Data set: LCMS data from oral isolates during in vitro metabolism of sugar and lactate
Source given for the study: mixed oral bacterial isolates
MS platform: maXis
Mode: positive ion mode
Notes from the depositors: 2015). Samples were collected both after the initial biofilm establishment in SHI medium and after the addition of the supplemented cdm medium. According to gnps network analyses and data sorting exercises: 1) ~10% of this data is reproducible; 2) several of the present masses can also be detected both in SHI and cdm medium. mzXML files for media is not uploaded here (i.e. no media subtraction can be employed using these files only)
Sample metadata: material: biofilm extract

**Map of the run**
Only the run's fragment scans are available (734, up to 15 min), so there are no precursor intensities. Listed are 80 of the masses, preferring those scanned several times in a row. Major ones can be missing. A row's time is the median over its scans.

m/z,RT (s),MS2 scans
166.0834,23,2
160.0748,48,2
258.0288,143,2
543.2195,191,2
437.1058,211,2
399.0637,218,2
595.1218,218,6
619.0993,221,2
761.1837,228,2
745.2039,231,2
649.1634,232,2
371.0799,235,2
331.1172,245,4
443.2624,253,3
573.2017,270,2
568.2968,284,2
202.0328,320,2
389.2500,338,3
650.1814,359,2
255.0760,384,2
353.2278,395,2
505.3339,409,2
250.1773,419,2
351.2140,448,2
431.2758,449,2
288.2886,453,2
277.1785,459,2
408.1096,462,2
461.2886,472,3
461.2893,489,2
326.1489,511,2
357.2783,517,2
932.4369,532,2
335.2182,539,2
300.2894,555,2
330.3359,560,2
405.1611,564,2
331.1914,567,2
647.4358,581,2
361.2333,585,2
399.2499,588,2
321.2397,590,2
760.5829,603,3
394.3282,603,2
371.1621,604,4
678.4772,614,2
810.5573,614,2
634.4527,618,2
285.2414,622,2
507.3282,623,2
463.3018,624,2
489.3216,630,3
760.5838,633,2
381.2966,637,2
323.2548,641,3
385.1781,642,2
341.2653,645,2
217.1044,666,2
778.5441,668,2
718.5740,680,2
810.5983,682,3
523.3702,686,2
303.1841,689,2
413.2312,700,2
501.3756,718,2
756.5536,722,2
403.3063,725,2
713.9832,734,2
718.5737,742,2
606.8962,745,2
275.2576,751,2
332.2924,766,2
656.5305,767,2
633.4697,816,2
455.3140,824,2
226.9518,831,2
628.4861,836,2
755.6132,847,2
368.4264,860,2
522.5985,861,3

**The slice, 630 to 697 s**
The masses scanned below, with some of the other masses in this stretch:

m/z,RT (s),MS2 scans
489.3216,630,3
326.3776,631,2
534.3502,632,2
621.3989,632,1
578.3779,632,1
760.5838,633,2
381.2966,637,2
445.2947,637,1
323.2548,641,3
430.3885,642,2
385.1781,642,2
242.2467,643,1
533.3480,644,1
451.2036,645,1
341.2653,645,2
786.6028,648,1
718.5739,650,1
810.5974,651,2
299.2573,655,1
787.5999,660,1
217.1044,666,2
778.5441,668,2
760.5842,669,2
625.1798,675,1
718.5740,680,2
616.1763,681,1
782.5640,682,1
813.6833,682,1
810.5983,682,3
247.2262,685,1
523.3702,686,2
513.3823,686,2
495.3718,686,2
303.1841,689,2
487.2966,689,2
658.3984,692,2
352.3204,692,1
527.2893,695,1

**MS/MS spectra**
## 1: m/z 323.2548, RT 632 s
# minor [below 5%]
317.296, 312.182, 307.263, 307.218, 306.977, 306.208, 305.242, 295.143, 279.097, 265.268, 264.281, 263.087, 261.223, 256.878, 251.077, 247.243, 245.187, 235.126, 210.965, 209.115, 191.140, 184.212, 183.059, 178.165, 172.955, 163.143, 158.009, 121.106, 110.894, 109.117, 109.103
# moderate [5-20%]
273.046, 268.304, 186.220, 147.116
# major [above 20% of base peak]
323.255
Precursor loses H2O to 305.242. By mass alone: 109.103 C8H13+. Formula: undetermined. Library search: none.

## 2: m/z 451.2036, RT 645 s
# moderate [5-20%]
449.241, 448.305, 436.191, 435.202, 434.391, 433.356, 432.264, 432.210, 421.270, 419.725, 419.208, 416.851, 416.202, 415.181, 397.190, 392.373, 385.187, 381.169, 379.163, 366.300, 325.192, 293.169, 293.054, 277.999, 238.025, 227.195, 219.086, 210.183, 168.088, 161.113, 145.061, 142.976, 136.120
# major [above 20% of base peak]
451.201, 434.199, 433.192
Precursor loses H2O to 433.192, 2 H2O to 415.181. Formula: undetermined. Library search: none.

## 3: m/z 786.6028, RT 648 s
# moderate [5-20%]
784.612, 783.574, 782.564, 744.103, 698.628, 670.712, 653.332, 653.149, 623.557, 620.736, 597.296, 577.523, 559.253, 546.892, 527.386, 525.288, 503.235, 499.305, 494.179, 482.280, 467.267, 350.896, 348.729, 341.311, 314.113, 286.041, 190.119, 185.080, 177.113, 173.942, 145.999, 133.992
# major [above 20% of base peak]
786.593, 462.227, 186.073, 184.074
[M+H]+ of PC 36:2, C44H84NO8P (rule-based lipid annotation).
Assigned peaks: 145.999 = C4H5NO3P+; 462.227 = C21H37NO8P+; 527.386 = C30H56O5P+; 577.523 = C37H69O4+; 786.593 = C44H85NO8P+ (precursor)

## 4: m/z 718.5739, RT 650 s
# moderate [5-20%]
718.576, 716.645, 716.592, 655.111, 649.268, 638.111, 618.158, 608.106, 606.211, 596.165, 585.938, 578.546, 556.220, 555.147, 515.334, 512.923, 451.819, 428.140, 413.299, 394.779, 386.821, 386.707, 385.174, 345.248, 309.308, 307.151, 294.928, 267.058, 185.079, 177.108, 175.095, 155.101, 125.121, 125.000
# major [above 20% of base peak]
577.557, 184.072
Ion formula probably C40H81NO7P+.
Assigned peaks: 125.000 = C2H6O4P+; 175.095 = C8H15O4+; 184.072 = C5H15NO4P+; 185.079 = C9H13O4+; 413.299 = C20H46O6P+; 577.557 = C38H73O3+ (C2H8NO4P lost); 718.576 = C40H81NO7P+ (precursor)

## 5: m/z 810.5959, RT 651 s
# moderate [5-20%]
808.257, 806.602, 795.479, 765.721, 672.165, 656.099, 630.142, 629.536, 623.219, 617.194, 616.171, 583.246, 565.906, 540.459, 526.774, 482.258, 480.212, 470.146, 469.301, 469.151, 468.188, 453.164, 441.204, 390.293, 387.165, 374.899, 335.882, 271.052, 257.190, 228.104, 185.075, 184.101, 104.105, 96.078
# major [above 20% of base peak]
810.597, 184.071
Likely the lipid PC 38:4 (C46H84NO8P, [M+H]+).
Assigned peaks: 184.071 = C5H15NO4P+; 228.104 = C14H14NO2+; 257.190 = C18H25O+; 810.597 = C46H85NO8P+ (precursor)

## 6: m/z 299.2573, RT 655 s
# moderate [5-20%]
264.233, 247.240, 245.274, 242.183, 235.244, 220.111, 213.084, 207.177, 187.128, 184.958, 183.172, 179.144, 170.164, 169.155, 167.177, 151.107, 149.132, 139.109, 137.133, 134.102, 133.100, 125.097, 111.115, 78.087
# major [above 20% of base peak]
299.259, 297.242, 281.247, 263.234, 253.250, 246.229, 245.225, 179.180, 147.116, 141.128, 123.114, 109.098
Ion formula probably C18H35O3+.

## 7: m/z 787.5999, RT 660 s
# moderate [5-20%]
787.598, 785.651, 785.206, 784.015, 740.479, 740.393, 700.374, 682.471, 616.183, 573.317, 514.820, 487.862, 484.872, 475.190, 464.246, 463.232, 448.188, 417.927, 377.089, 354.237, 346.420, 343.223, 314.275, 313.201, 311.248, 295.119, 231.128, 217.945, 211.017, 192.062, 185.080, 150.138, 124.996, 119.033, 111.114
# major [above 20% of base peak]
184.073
Ion formula probably C43H84N2O8P+.
Assigned peaks: 119.033 = C4H7O4+; 124.996 = C4HN2O3+; 184.073 = C5H15NO4P+; 185.080 = C9H13O4+; 787.598 = C43H84N2O8P+ (precursor)

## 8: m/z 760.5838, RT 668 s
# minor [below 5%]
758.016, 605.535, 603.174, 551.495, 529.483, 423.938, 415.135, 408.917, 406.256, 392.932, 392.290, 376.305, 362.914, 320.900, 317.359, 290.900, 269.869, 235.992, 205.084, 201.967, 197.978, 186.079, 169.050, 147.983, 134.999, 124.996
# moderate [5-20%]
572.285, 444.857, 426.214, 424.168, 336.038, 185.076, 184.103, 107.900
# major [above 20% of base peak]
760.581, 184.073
[M+H]+ of PC 34:1, C42H82NO8P (rule-based lipid annotation).
Assigned peaks: 184.073 = C5H15NO4P+; 205.084 = C12H13O3+; 235.992 = C6H7NO7P+; 760.581 = C42H83NO8P+ (precursor)

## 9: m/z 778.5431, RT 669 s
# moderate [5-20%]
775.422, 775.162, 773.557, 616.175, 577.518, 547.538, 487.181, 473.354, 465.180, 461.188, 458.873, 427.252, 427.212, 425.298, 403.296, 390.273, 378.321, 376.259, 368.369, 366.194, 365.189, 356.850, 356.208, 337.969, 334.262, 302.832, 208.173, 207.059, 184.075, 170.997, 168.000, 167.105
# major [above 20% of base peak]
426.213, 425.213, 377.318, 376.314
Ion formula probably C44H77NO8P+.

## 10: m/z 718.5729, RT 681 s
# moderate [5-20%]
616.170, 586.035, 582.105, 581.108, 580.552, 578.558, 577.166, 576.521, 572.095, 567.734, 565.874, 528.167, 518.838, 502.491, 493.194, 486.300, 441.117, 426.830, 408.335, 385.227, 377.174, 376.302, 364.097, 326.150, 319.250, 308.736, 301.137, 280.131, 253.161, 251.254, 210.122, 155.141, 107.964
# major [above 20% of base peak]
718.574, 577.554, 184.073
Precursor loses C2H8NO4P to 577.554. Formula candidates: C40H81NO7P+, score 0.12. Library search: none.

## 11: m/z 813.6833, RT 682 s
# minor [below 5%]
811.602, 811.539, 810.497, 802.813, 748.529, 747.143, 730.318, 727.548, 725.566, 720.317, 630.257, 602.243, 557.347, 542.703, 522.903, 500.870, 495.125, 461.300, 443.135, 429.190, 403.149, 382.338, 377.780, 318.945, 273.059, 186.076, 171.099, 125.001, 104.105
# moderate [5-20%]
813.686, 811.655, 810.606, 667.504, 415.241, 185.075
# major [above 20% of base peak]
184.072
SM 42:2;O2, C47H93N2O6P, [M+H]+; sphingomyelin by its class-specific fragments. Sum composition; the individual chains are not resolved.
Assigned peaks: 104.105 = C5H14NO+; 184.072 = C5H15NO4P+; 813.686 = C47H94N2O6P+ (precursor)

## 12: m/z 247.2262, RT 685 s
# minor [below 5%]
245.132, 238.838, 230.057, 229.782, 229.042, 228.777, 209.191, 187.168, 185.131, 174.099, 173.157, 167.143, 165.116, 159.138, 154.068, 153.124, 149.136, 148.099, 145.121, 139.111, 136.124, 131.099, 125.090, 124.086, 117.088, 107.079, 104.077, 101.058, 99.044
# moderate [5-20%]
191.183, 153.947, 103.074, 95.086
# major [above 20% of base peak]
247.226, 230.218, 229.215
Precursor loses H2O to 229.215. Formula candidates: C14H31O3+, score 0.63. The first would be C14H30O3 as [M+H]+. Assuming C14H31O3+: assigned ions: 229.215 C14H29O2+, 103.074 C5H11O2+, 95.086 C7H11+. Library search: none.

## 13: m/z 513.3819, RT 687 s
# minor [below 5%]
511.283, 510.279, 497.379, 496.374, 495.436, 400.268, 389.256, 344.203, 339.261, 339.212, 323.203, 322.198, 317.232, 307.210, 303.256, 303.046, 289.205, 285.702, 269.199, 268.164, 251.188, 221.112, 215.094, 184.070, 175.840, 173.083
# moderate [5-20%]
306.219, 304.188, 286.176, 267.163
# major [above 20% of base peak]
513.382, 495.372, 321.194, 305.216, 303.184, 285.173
Ion formula probably C29H53O7+. Another ion of the same compound would help confirm this. Some main peaks are unassigned, so the spectrum may be mixed.

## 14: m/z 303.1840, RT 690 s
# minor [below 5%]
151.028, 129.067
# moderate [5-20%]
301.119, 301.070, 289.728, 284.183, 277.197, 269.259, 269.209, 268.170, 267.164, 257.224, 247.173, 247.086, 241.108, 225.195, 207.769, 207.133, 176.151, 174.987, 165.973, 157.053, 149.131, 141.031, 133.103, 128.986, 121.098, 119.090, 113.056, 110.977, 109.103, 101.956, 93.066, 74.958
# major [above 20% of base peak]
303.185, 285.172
Precursor loses H2O to 285.172. By mass alone: 109.103 C8H13+. Formula: undetermined. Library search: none.

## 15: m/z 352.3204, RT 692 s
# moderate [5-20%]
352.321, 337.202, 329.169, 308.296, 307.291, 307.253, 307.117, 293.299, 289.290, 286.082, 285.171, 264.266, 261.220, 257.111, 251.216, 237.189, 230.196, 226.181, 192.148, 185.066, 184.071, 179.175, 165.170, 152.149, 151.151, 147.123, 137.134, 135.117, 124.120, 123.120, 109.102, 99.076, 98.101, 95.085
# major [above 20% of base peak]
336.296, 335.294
Ion formula probably C22H42NO2+. This spectrum alone may not be enough to confirm it.
Assigned peaks: 95.085 = C7H11+; 109.102 = C8H13+; 135.117 = C10H15+; 226.181 = C13H24NO2+ (C9H18 lost); 264.266 = C18H34N+ (C4H8O2 lost); 289.290 = C21H37+ (CH5NO2 lost); 308.296 = C20H38NO+ (C2H4O lost); 335.294 = C22H39O2+ (NH3 lost); 352.321 = C22H42NO2+ (precursor)

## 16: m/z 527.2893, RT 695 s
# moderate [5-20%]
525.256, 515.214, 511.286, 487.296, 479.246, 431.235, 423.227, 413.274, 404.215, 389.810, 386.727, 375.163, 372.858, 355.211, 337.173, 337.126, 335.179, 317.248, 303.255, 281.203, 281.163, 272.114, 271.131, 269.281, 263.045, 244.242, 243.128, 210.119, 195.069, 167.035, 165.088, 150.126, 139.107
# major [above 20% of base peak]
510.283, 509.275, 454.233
Precursor loses H2O to 509.275. Formula candidates: C28H39N4O6+, score 0.19. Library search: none.

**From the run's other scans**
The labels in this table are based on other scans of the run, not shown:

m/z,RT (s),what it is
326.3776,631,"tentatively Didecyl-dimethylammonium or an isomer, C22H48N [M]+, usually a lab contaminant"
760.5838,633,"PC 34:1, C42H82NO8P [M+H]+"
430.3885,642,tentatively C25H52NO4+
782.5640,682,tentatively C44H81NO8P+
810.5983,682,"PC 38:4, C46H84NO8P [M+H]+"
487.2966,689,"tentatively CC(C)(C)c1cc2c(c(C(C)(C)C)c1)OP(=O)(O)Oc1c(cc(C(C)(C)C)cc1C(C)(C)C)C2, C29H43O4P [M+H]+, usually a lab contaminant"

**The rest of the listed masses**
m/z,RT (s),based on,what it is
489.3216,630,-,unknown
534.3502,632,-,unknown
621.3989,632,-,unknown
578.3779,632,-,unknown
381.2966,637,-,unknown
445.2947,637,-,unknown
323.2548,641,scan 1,unknown
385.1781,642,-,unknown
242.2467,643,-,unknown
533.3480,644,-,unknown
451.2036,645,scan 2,unknown
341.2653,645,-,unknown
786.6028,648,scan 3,"PC 36:2, C44H84NO8P [M+H]+"
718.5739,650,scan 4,tentatively C40H81NO7P+
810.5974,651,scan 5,"likely PC 38:4, C46H84NO8P [M+H]+"
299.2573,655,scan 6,tentatively C18H35O3+
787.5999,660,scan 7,tentatively C43H84N2O8P+
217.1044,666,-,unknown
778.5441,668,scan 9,tentatively C44H77NO8P+
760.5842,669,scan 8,"PC 34:1, C42H82NO8P [M+H]+"
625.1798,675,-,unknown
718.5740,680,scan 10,unknown
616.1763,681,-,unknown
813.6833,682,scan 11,"SM 42:2;O2, C47H93N2O6P [M+H]+"
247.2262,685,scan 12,unknown
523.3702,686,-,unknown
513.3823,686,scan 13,tentatively C29H53O7+ (the spectrum may be mixed)
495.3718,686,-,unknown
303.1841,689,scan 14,unknown
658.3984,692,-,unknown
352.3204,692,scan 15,tentatively C22H42NO2+
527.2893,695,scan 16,unknown